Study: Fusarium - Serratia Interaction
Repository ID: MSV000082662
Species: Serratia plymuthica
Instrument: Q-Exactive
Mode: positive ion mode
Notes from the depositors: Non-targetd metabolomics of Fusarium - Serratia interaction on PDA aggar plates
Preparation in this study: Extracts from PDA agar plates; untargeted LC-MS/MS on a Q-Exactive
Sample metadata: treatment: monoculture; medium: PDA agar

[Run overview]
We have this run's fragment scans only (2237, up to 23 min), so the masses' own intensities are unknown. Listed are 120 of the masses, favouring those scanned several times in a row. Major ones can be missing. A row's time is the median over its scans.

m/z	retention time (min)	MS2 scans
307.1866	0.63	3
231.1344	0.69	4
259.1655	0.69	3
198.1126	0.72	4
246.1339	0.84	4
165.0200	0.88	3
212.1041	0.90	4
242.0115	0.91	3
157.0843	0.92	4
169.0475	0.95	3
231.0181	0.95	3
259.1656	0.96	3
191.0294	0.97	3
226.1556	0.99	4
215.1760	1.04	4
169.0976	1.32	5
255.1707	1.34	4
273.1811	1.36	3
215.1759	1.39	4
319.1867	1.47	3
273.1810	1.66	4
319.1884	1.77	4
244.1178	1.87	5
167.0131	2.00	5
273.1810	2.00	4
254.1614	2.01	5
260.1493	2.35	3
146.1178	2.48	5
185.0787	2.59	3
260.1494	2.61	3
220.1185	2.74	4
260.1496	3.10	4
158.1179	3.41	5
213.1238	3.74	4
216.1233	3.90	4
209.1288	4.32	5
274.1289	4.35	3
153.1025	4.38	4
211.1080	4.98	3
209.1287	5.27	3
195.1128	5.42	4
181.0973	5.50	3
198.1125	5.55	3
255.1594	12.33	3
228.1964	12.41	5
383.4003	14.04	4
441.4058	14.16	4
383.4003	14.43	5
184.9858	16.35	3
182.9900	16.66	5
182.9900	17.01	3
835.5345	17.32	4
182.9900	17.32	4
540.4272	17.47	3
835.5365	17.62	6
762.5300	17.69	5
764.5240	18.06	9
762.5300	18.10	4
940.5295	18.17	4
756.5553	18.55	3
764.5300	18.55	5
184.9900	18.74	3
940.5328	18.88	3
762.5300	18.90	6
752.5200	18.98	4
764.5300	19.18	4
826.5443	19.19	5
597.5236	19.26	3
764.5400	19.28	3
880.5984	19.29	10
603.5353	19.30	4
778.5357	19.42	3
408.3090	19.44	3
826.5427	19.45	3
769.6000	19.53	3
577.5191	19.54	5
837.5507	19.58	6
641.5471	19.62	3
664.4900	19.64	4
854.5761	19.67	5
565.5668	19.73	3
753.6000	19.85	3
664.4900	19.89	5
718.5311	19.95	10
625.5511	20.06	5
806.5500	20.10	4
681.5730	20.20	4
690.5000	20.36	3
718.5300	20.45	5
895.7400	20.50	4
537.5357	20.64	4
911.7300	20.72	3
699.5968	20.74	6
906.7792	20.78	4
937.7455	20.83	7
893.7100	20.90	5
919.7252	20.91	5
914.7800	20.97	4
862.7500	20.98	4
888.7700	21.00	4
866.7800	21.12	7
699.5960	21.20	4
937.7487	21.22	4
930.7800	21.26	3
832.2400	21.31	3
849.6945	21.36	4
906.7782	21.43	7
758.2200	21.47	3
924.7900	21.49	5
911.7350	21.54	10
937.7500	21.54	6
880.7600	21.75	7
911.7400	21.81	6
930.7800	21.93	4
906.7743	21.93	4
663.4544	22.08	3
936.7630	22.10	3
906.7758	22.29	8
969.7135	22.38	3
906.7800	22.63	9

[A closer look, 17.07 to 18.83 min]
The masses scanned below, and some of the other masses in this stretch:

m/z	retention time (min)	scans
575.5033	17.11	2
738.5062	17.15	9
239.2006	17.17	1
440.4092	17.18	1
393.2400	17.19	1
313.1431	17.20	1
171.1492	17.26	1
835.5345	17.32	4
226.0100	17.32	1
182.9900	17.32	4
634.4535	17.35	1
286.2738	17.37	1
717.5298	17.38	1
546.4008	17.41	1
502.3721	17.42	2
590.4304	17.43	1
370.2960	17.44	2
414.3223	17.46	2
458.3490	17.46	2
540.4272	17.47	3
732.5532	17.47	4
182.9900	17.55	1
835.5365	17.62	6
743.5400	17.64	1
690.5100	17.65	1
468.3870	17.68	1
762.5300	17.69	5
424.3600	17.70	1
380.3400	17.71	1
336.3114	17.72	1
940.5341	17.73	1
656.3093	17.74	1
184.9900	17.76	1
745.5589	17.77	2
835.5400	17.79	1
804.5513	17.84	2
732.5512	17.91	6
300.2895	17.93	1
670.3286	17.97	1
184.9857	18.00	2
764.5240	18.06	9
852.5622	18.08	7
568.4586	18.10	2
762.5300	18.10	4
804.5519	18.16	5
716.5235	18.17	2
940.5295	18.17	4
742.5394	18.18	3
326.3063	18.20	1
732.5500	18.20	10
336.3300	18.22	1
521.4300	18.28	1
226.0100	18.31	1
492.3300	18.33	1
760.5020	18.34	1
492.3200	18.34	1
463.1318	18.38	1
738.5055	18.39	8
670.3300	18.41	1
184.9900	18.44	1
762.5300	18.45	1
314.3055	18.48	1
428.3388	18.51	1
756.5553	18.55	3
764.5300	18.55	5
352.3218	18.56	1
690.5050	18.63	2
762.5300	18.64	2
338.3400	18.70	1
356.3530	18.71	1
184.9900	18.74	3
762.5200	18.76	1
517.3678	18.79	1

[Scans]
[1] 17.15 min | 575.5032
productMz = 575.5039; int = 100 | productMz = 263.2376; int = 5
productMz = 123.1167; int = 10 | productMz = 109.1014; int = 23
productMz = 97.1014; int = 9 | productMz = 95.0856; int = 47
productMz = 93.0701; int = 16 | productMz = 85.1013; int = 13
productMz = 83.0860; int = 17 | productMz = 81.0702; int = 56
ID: Tentative formulas, best first: C37H67O4+, score 0.81. If C37H67O4+: assigned product ions: 263.2376 C18H31O+, 123.1167 C9H15+, 109.1014 C8H13+, 97.1014 C7H13+, 95.0856 C7H11+, 93.0701 C7H9+, 85.1013 C6H13+, 83.0860 C6H11+, 81.0702 C6H9+.

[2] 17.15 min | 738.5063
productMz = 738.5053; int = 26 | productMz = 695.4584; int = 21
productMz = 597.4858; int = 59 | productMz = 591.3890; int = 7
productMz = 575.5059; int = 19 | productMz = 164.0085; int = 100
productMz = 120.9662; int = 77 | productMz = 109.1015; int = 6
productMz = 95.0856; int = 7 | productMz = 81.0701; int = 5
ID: Ion C39H74NNaO8P+, likely [M+Na]+ of C39H74NO8P; structure open. Estimated probability 0.96. Likely class: Glycerophospholipids.
Peaks: m/z 81.0701 C6H9+; m/z 95.0856 C7H11+; m/z 109.1015 C8H13+; m/z 164.0085 C2H8NNaO4P+; m/z 575.5059 C37H67O4+ (C2H7NNaO4P lost); m/z 597.4858 C37H66NaO4+ (C2H8NO4P lost); m/z 738.5053 precursor

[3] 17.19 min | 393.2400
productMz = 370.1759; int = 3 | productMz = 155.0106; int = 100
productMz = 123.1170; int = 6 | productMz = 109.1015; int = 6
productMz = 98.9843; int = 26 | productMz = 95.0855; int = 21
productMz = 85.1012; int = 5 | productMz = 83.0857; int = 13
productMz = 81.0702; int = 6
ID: The ion is C19H38O6P+. Estimated probability 0.99. Likely class: Glycerophospholipids.
Peaks: m/z 81.0702 C6H9+; m/z 83.0857 C6H11+; m/z 85.1012 C6H13+; m/z 95.0855 C7H11+; m/z 98.9843 H4O4P+; m/z 109.1015 C8H13+; m/z 123.1170 C9H15+; m/z 155.0106 C3H8O5P+

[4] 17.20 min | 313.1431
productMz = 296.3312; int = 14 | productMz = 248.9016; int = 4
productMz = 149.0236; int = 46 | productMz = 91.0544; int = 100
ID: [M+H]+ of C19H20O4: Benzyl butyl phthalate, CCCCOC(=O)c1ccccc1C(=O)OCc1ccccc1, or an isomer much like it. Estimated probability 0.93.
Peaks: m/z 91.0544 C7H7+; m/z 149.0236 C8H5O3+ (C11H16O lost)

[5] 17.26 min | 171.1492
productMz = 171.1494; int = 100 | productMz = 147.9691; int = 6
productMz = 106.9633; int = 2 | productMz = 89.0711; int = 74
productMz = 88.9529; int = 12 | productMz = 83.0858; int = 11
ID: Ion C9H19N2O+, likely [M+H]+ of C9H18N2O; structure open. Estimated probability 0.80.
Peaks: m/z 83.0858 C6H11+ (C3H8N2O lost); m/z 89.0711 C3H9N2O+ (C6H10 lost); m/z 171.1494 precursor

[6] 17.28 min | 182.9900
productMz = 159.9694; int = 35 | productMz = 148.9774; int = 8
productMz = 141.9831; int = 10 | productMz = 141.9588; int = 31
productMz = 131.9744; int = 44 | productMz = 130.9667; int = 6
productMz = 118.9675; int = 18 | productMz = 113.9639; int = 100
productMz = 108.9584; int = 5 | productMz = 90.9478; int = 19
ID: Reads as inorganic or metal-containing ion. Estimated probability 0.80.

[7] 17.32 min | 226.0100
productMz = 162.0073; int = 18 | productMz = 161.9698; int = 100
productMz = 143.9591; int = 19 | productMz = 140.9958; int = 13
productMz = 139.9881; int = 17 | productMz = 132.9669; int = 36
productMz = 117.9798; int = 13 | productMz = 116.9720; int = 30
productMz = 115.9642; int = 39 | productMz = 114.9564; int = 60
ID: Reads as inorganic or metal-containing ion. Estimated probability 0.80.

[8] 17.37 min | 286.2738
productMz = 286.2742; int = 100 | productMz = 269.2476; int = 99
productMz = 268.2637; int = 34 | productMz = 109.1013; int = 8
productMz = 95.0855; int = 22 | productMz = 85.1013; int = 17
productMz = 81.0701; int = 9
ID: [M+H]+ of C17H35NO2; probably Pentadecanoyl Ethanolamide, CCCCCCCCCCCCCCC(=O)NCCO or a near isomer. Estimated probability 0.84. Likely class: Organonitrogen compounds.
Ranked candidates for C17H35NO2 [M+H]+: Pentadecanoyl Ethanolamide, CCCCCCCCCCCCCCC(=O)NCCO: 13%; other: 87%
Peaks: m/z 81.0701 C6H9+; m/z 85.1013 C6H13+; m/z 95.0855 C7H11+; m/z 109.1013 C8H13+; m/z 268.2637 C17H34NO+ (H2O lost); m/z 269.2476 C17H33O2+ (NH3 lost); m/z 286.2742 precursor

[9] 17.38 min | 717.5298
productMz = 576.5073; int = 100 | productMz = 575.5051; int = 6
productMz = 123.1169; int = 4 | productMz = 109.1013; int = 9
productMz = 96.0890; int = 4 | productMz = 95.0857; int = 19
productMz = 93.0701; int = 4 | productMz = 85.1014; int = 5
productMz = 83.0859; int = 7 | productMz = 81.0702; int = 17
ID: Best ion formula, uncertain: C39H75NO8P+. The selected precursor is its M+1 isotope peak.

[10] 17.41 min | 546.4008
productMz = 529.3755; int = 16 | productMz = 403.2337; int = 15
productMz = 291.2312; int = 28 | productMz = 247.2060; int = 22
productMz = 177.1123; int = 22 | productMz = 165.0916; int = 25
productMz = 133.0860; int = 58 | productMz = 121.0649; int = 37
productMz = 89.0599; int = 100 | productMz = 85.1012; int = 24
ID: [M+NH4]+ of C29H52O8; a weak lead is CCCCCCCCCc1ccc(OCCOCCOCCOCCOCCOCCOCCO)cc1 or something close to it. Estimated probability 0.52.
Ranked candidates for C29H52O8 [M+NH4]+: CCCCCCCCCc1ccc(OCCOCCOCCOCCOCCOCCOCCO)cc1: 22%; CCCCCCC(C)(C)c1ccc(OCCOCCOCCOCCOCCOCCOCCO)cc1: 18%; other: 60%
Peaks: m/z 85.1012 C6H13+; m/z 121.0649 C8H9O+; m/z 165.0916 C10H13O2+; m/z 247.2060 C17H27O+; m/z 291.2312 C19H31O2+; m/z 403.2337 C20H35O8+ (C9H21N lost); m/z 529.3755 C29H53O8+ (NH3 lost)

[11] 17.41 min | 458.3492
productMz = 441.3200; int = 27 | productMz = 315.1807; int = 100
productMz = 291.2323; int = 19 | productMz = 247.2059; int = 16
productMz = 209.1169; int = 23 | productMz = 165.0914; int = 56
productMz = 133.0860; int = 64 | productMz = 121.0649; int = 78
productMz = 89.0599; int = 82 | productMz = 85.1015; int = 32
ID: Ion C25H48NO6+, likely [M+NH4]+ of C25H44O6; structure open. Estimated probability 1.00.
Ranked candidates for C25H44O6 [M+NH4]+: CCCCCCC(C)(C)c1ccc(OCCOCCOCCOCCOCCO)cc1: 28%; CCCCCCCCCc1ccc(OCCOCCOCCOCCOCCO)cc1: 14%; other: 58%
Peaks: m/z 85.1015 C6H13+; m/z 121.0649 C8H9O+; m/z 165.0914 C10H13O2+; m/z 209.1169 C12H17O3+; m/z 247.2059 C17H27O+; m/z 315.1807 C16H27O6+ (C9H21N lost); m/z 441.3200 C25H45O6+ (NH3 lost)

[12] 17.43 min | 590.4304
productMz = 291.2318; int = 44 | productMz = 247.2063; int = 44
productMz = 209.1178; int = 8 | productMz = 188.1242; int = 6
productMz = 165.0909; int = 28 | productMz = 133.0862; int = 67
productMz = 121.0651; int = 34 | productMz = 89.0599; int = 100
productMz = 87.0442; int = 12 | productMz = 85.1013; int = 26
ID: [M+NH4]+ of C31H56O9; a weak lead is CCCCCCCCCc1ccc(OCCOCCOCCOCCOCCOCCOCCOCCO)cc1 or something close to it. Estimated probability 0.52.
Ranked candidates for C31H56O9 [M+NH4]+: CCCCCCCCCc1ccc(OCCOCCOCCOCCOCCOCCOCCOCCO)cc1: 30%; CCCCCCC(C)(C)c1ccc(OCCOCCOCCOCCOCCOCCOCCOCCO)cc1: 20%; other: 50%
Peaks: m/z 85.1013 C6H13+; m/z 87.0442 C4H7O2+; m/z 121.0651 C8H9O+; m/z 165.0909 C10H13O2+; m/z 209.1178 C12H17O3+; m/z 247.2063 C17H27O+; m/z 291.2318 C19H31O2+

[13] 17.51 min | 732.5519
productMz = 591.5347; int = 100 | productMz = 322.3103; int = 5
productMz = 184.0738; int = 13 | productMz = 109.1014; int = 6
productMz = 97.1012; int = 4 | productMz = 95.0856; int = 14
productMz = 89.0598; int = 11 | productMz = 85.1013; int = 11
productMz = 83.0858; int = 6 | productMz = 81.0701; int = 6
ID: The ion is C40H79NO8P+. Estimated probability 1.00. Likely class: Glycerophospholipids.
Peaks: m/z 81.0701 C6H9+; m/z 83.0858 C6H11+; m/z 85.1013 C6H13+; m/z 95.0856 C7H11+; m/z 97.1012 C7H13+; m/z 109.1014 C8H13+; m/z 184.0738 C5H15NO4P+; m/z 322.3103 C21H40NO+; m/z 591.5347 C38H71O4+ (C2H8NO4P lost)

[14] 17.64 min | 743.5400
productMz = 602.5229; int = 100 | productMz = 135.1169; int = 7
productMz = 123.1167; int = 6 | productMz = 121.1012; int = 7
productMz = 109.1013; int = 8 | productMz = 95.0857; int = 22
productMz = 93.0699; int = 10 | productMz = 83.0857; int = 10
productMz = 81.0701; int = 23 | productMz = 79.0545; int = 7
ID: The ion is C41H77NO8P+. Estimated probability 0.91. Likely class: Glycerophospholipids. The selected precursor is its M+1 isotope peak.

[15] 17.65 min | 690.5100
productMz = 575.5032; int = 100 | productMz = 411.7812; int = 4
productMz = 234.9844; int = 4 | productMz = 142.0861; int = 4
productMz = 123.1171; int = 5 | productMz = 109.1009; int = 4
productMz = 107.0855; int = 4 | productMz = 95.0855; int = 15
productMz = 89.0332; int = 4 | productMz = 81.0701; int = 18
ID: The ion is C37H73NO8P+. Estimated probability 0.98.
Peaks: m/z 81.0701 C6H9+; m/z 95.0855 C7H11+; m/z 107.0855 C8H11+; m/z 109.1009 C8H13+; m/z 123.1171 C9H15+

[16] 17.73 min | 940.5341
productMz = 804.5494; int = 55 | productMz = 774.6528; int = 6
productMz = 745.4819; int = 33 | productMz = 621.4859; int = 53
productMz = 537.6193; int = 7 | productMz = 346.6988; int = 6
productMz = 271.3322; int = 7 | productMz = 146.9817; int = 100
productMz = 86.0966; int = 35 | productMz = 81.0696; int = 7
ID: Fragments with one fitting formula: 86.0966 C5H12N+, 81.0696 C6H9+.

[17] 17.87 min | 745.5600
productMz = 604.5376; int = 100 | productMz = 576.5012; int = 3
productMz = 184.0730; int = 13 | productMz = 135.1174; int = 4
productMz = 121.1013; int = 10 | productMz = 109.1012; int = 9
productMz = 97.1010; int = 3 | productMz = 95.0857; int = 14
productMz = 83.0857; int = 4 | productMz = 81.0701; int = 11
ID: Fragments with one fitting formula: 121.1013 C9H13+, 109.1012 C8H13+, 95.0857 C7H11+, 81.0701 C6H9+.

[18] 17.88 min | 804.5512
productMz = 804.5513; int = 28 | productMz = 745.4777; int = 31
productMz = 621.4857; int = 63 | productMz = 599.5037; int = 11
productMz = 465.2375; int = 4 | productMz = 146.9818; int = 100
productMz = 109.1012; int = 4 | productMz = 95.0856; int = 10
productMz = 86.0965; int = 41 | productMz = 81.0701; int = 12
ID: The ion is C44H80NNaO8P+. Estimated probability 1.00.
Peaks: m/z 81.0701 C6H9+; m/z 86.0965 C5H12N+; m/z 95.0856 C7H11+; m/z 109.1012 C8H13+; m/z 146.9818 C2H5NaO4P+; m/z 465.2375 C23H39NaO6P+; m/z 745.4777 C41H71NaO8P+ (C3H9N lost); m/z 804.5513 precursor

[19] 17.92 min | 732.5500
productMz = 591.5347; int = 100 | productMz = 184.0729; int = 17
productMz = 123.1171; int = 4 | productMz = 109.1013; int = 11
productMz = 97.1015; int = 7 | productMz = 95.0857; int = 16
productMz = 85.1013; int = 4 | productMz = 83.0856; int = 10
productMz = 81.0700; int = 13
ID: The ion is C40H79NO8P+. Estimated probability 1.00.
Peaks: m/z 81.0700 C6H9+; m/z 83.0856 C6H11+; m/z 95.0857 C7H11+; m/z 97.1015 C7H13+; m/z 109.1013 C8H13+; m/z 184.0729 C5H15NO4P+; m/z 591.5347 C38H71O4+ (C2H8NO4P lost)

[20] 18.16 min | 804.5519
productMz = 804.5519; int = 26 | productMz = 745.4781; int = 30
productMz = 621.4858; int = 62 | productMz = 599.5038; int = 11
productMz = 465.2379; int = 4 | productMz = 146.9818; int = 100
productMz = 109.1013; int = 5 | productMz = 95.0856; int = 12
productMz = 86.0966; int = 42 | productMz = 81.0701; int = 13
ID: The ion is C44H80NNaO8P+. Estimated probability 1.00.
Peaks: m/z 81.0701 C6H9+; m/z 86.0966 C5H12N+; m/z 95.0856 C7H11+; m/z 109.1013 C8H13+; m/z 146.9818 C2H5NaO4P+; m/z 745.4781 C41H71NaO8P+ (C3H9N lost); m/z 804.5519 precursor

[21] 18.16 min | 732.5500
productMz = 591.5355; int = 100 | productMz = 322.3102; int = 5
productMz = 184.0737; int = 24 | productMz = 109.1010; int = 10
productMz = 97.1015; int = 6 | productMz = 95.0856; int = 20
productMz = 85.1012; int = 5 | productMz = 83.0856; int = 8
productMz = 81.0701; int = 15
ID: The ion is C40H79NO8P+. Estimated probability 1.00.
Peaks: m/z 81.0701 C6H9+; m/z 83.0856 C6H11+; m/z 85.1012 C6H13+; m/z 95.0856 C7H11+; m/z 97.1015 C7H13+; m/z 109.1010 C8H13+; m/z 184.0737 C5H15NO4P+; m/z 322.3102 C21H40NO+; m/z 591.5355 C38H71O4+ (C2H8NO4P lost)

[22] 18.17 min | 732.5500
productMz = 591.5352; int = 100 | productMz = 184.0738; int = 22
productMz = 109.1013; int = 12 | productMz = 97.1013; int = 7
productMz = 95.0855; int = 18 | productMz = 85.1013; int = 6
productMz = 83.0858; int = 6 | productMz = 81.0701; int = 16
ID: The ion is C40H79NO8P+. Estimated probability 1.00.
Peaks: m/z 81.0701 C6H9+; m/z 83.0858 C6H11+; m/z 85.1013 C6H13+; m/z 95.0855 C7H11+; m/z 97.1013 C7H13+; m/z 109.1013 C8H13+; m/z 184.0738 C5H15NO4P+; m/z 591.5352 C38H71O4+ (C2H8NO4P lost)

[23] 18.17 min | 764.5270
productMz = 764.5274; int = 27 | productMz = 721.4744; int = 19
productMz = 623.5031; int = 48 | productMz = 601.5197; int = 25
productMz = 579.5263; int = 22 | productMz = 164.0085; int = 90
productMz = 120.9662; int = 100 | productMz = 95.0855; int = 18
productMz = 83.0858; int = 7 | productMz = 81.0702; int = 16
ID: Level 3: PE 38:6 | C43H74NO8P | [M+H]+.
Peaks: m/z 81.0702 C6H9+; m/z 83.0858 C6H11+; m/z 95.0855 C7H11+; m/z 601.5197 C39H69O4+ (C4H6NO4P lost); m/z 623.5031 C41H67O4+ (C2H8NO4P lost); m/z 764.5274 precursor

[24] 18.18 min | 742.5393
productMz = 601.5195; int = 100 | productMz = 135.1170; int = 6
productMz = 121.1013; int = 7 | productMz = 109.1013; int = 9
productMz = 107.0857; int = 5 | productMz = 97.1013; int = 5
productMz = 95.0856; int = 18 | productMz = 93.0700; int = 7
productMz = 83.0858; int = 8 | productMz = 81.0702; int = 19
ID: Level 3: PE 36:3 | C41H76NO8P | [M+H]+. Sum composition; the individual chains are not resolved.
Peaks: m/z 81.0702 C6H9+; m/z 83.0858 C6H11+; m/z 93.0700 C7H9+; m/z 95.0856 C7H11+; m/z 97.1013 C7H13+; m/z 107.0857 C8H11+; m/z 109.1013 C8H13+; m/z 121.1013 C9H13+; m/z 135.1170 C10H15+; m/z 601.5195 C39H69O4+ (C2H8NO4P lost)

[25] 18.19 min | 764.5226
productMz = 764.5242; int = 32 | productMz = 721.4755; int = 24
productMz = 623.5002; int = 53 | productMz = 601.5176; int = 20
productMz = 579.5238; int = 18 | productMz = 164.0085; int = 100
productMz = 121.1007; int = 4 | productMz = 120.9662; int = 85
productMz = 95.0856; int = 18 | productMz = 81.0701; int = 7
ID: Ion C41H76NNaO8P+, likely [M+Na]+ of C41H76NO8P; structure open. Estimated probability 0.94. Likely class: Glycerophospholipids.
Peaks: m/z 81.0701 C6H9+; m/z 95.0856 C7H11+; m/z 164.0085 C2H8NNaO4P+; m/z 623.5002 C39H68NaO4+ (C2H8NO4P lost); m/z 721.4755 C39H71NaO8P+ (C2H5N lost); m/z 764.5242 precursor

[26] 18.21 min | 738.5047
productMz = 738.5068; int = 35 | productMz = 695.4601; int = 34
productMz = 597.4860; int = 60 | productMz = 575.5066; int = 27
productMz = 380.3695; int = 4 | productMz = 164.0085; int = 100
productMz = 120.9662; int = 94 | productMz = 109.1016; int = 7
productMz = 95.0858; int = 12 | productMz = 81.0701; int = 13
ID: Ion C39H74NNaO8P+, likely [M+Na]+ of C39H74NO8P; structure open. Estimated probability 0.92.
Peaks: m/z 81.0701 C6H9+; m/z 95.0858 C7H11+; m/z 109.1016 C8H13+; m/z 164.0085 C2H8NNaO4P+; m/z 575.5066 C37H67O4+ (C2H7NNaO4P lost); m/z 597.4860 C37H66NaO4+ (C2H8NO4P lost); m/z 695.4601 C37H69NaO8P+ (C2H5N lost); m/z 738.5068 precursor

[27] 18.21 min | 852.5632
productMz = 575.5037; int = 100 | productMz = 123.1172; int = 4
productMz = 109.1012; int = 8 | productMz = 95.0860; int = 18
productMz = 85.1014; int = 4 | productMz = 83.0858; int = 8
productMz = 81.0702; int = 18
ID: Fragments are those of a phosphatidylinositol. Mass fits PI 34:2, C43H79O13P, as [M+NH4]+.
Peaks: m/z 81.0702 C6H9+; m/z 83.0858 C6H11+; m/z 95.0860 C7H11+; m/z 109.1012 C8H13+; m/z 123.1172 C9H15+; m/z 575.5037 C37H67O4+

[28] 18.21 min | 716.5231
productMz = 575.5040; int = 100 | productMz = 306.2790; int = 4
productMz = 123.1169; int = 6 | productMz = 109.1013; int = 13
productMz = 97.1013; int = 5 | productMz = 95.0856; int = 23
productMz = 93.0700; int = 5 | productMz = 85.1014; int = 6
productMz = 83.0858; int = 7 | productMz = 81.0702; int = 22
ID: phosphatidylethanolamine; PE 34:2; C39H74NO8P; [M+H]+.
Peaks: m/z 81.0702 C6H9+; m/z 83.0858 C6H11+; m/z 85.1014 C6H13+; m/z 93.0700 C7H9+; m/z 95.0856 C7H11+; m/z 97.1013 C7H13+; m/z 109.1013 C8H13+; m/z 123.1169 C9H15+; m/z 306.2790 C20H36NO+; m/z 575.5040 C37H67O4+ (C2H8NO4P lost)

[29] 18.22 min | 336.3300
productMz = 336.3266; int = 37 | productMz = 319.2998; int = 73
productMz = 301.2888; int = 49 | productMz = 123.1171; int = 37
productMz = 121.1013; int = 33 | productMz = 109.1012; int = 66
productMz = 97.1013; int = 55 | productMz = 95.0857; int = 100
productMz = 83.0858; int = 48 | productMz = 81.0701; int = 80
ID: Fragments with one fitting formula: 123.1171 C9H15+, 121.1013 C9H13+, 109.1012 C8H13+, 97.1013 C7H13+, 95.0857 C7H11+, 83.0858 C6H11+, 81.0701 C6H9+.

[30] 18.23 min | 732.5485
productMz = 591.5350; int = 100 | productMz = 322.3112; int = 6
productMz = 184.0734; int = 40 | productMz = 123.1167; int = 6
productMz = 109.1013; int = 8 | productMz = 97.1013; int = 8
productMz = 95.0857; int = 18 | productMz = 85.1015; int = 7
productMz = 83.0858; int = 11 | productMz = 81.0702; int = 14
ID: The ion is C40H79NO8P+. Estimated probability 1.00.
Peaks: m/z 81.0702 C6H9+; m/z 83.0858 C6H11+; m/z 85.1015 C6H13+; m/z 95.0857 C7H11+; m/z 97.1013 C7H13+; m/z 109.1013 C8H13+; m/z 123.1167 C9H15+; m/z 184.0734 C5H15NO4P+; m/z 322.3112 C21H40NO+; m/z 591.5350 C38H71O4+ (C2H8NO4P lost)

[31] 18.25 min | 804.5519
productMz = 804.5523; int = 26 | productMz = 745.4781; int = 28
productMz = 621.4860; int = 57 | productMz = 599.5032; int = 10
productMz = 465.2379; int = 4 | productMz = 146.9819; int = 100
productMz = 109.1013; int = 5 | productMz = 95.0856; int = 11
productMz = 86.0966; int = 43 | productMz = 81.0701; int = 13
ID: The ion is C44H80NNaO8P+. Estimated probability 1.00. Likely class: Glycerophospholipids.
Peaks: m/z 81.0701 C6H9+; m/z 86.0966 C5H12N+; m/z 95.0856 C7H11+; m/z 109.1013 C8H13+; m/z 146.9819 C2H5NaO4P+; m/z 745.4781 C41H71NaO8P+ (C3H9N lost); m/z 804.5523 precursor

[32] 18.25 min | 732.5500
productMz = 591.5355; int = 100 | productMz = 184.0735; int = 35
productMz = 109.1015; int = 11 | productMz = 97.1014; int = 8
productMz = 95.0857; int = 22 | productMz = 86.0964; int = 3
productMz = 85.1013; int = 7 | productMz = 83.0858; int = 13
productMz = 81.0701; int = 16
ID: The ion is C40H79NO8P+. Estimated probability 1.00. Likely class: Glycerophospholipids.
Peaks: m/z 81.0701 C6H9+; m/z 83.0858 C6H11+; m/z 85.1013 C6H13+; m/z 95.0857 C7H11+; m/z 97.1014 C7H13+; m/z 109.1015 C8H13+; m/z 184.0735 C5H15NO4P+; m/z 591.5355 C38H71O4+ (C2H8NO4P lost)

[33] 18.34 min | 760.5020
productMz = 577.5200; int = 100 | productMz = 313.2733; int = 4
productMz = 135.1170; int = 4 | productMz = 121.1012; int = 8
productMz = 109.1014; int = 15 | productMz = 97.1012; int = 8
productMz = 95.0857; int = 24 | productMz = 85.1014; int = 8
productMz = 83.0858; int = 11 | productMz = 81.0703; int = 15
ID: Fragments with one fitting formula: 121.1012 C9H13+, 109.1014 C8H13+, 97.1012 C7H13+, 95.0857 C7H11+, 85.1014 C6H13+, 83.0858 C6H11+, 81.0703 C6H9+.

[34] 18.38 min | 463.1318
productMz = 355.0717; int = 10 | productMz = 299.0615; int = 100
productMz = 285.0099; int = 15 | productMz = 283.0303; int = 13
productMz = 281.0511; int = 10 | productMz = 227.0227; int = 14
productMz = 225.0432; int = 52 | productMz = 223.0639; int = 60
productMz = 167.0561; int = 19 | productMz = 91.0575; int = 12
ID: [M+H-2H2O]+ of C23H25F3N2O5S; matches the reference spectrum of OC(=O)C1Cc2cccc(S(=O)(=O)N3C(C)CN(c4ccc(OC(F)(F)F)cc4)CC3C)c2C1.
Peaks: m/z 91.0575 C4H11S+

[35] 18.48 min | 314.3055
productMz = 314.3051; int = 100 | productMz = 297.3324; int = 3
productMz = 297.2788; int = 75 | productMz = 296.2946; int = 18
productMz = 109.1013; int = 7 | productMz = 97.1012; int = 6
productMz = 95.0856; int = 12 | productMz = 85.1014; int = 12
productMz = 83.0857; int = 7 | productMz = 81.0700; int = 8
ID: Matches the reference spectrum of Heptadecanoyl Ethanolamide. Formula C19H39NO2, ion [M+H]+, structure CCCCCCCCCCCCCCCCC(=O)NCCO. Shorthand NAE 17:0. The spectrum does not place double bonds or branches.
Peaks: m/z 81.0700 C6H9+; m/z 83.0857 C6H11+; m/z 85.1014 C6H13+; m/z 95.0856 C7H11+; m/z 97.1012 C7H13+; m/z 109.1013 C8H13+; m/z 296.2946 C19H38NO+ (H2O lost); m/z 297.2788 C19H37O2+ (NH3 lost); m/z 314.3051 precursor

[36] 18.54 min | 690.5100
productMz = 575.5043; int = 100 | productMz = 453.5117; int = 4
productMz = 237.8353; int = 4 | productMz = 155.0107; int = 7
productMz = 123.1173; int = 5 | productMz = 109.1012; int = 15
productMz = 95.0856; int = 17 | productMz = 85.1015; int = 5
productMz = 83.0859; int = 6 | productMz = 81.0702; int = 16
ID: The ion is C37H73NO8P+. Estimated probability 1.00. Likely class: Glycerophospholipids.
Peaks: m/z 81.0702 C6H9+; m/z 83.0859 C6H11+; m/z 85.1015 C6H13+; m/z 95.0856 C7H11+; m/z 109.1012 C8H13+; m/z 123.1173 C9H15+; m/z 155.0107 C3H8O5P+

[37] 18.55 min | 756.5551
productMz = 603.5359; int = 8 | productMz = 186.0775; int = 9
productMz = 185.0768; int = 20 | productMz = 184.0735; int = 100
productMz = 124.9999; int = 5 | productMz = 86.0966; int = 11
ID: Level 3: PC 34:3 | C42H78NO8P | [M+H]+. Only the total of carbons and double bonds is known.
Peaks: m/z 86.0966 C5H12N+; m/z 124.9999 C2H6O4P+; m/z 184.0735 C5H15NO4P+; m/z 603.5359 C39H71O4+ (C3H8NO4P lost)

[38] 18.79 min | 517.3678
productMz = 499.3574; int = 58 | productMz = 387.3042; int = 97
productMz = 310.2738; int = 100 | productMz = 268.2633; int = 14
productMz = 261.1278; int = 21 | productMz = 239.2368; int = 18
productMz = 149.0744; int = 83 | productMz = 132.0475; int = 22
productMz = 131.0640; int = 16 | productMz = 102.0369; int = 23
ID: Ion C27H53N2O5S+, likely [M+H]+ of C27H52N2O5S; structure open. Estimated probability 0.96. Likely class: Fatty Acyls.
Ranked candidates for C27H52N2O5S [M+H]+: CCCCCCCCCCCCCCCC(=O)SCCNC(=O)CCNC(=O)C(O)C(C)(C)CO (in silico): 14%; CC(C)CCCCCCCCCCCCC(=O)SCCNC(=O)CCNC(=O)C(O)C(C)(C)CO (in silico): 3%; other: 83%
Peaks: m/z 102.0369 C4H8NS+; m/z 131.0640 C5H11N2S+; m/z 132.0475 C5H10NOS+; m/z 149.0744 C5H13N2OS+; m/z 239.2368 C16H31O+; m/z 268.2633 C17H34NO+; m/z 310.2738 C19H36NO2+; m/z 387.3042 C21H43N2O2S+ (C6H10O3 lost); m/z 499.3574 C27H51N2O4S+ (H2O lost)

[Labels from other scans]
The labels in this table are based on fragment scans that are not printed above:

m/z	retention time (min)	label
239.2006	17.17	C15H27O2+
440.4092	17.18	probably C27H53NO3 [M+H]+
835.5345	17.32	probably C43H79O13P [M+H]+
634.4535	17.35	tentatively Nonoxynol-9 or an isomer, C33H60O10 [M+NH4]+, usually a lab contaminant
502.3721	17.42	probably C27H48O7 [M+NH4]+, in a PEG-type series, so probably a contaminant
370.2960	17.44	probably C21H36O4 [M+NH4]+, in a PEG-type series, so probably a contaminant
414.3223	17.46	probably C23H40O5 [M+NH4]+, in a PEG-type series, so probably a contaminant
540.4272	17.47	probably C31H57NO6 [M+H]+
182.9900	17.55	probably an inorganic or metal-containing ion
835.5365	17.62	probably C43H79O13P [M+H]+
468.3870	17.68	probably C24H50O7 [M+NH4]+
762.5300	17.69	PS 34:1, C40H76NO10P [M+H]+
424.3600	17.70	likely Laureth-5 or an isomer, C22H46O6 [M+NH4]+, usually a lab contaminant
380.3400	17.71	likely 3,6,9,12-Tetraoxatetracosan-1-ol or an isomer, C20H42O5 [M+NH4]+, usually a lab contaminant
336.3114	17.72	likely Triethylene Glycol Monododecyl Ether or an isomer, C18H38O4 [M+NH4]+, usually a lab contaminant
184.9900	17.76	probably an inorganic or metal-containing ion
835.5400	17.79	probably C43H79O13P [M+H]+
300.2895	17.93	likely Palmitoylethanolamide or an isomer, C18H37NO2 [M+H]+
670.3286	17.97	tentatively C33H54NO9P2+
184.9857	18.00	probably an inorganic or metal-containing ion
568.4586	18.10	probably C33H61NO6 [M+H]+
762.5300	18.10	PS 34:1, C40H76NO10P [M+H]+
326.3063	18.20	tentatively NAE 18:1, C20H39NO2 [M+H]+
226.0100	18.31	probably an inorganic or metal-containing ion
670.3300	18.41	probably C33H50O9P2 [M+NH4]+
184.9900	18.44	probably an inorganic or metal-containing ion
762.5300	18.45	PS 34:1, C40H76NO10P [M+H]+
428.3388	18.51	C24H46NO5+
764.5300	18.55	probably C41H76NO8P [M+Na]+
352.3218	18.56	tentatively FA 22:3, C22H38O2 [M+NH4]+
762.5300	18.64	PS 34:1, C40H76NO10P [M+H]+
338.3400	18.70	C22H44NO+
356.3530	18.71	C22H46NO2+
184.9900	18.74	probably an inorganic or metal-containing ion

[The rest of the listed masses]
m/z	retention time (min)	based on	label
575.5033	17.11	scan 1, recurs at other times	no label (perhaps background, or a peak's tail)
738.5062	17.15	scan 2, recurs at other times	probably C39H74NO8P [M+Na]+ (perhaps background, or a peak's tail)
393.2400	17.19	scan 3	C19H38O6P+
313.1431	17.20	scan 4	Benzyl butyl phthalate or an isomer, C19H20O4 [M+H]+, usually a lab contaminant
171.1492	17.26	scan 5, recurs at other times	probably C9H18N2O [M+H]+ (perhaps background, or a peak's tail)
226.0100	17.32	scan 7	probably an inorganic or metal-containing ion
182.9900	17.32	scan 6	probably an inorganic or metal-containing ion
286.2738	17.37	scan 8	likely Pentadecanoyl Ethanolamide or an isomer, C17H35NO2 [M+H]+
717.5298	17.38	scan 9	perhaps an isotope peak of C39H75NO8P+
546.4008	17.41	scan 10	tentatively CCCCCCCCCc1ccc(OCCOCCOCCOCCOCCOCCOCCO)cc1 or an isomer, C29H52O8 [M+NH4]+, usually a lab contaminant
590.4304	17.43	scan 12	tentatively CCCCCCCCCc1ccc(OCCOCCOCCOCCOCCOCCOCCOCCO)cc1 or an isomer, C31H56O9 [M+NH4]+, usually a lab contaminant
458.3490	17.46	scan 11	probably C25H44O6 [M+NH4]+, in a PEG-type series, so probably a contaminant
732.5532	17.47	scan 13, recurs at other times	C40H79NO8P+ (perhaps background, or a peak's tail)
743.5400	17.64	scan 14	perhaps an isotope peak of C41H77NO8P+
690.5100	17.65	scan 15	C37H73NO8P+
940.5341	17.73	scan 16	no label
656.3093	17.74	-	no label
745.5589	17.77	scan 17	no label
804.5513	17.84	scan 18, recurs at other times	C44H80NNaO8P+ (perhaps background, or a peak's tail)
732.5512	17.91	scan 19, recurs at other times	C40H79NO8P+ (perhaps background, or a peak's tail)
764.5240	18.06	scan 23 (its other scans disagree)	PE 38:6, C43H74NO8P [M+H]+
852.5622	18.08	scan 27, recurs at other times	PI 34:2, C43H79O13P [M+NH4]+ (perhaps background, or a peak's tail)
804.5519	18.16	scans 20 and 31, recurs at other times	C44H80NNaO8P+ (perhaps background, or a peak's tail)
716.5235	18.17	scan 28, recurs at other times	PE 34:2, C39H74NO8P [M+H]+ (perhaps background, or a peak's tail)
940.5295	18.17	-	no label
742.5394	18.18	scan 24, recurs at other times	PE 36:3, C41H76NO8P [M+H]+ (perhaps background, or a peak's tail)
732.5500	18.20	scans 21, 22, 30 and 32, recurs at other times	C40H79NO8P+ (perhaps background, or a peak's tail)
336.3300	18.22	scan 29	no label
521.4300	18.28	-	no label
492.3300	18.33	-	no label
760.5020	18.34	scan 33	no label
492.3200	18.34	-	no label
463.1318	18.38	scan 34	putatively CC1CN(c2ccc(OC(F)(F)F)cc2)CC(C)N1S(=O)(=O)c1cccc2c1CC(C(=O)O)C2, C23H25F3N2O5S [M+H-2H2O]+
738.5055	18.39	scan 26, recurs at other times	probably C39H74NO8P [M+Na]+ (perhaps background, or a peak's tail)
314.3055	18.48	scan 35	putatively Heptadecanoyl Ethanolamide or an isomer, C19H39NO2 [M+H]+
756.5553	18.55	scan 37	PC 34:3, C42H78NO8P [M+H]+
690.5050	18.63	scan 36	C37H73NO8P+
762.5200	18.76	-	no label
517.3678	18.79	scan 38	probably C27H52N2O5S [M+H]+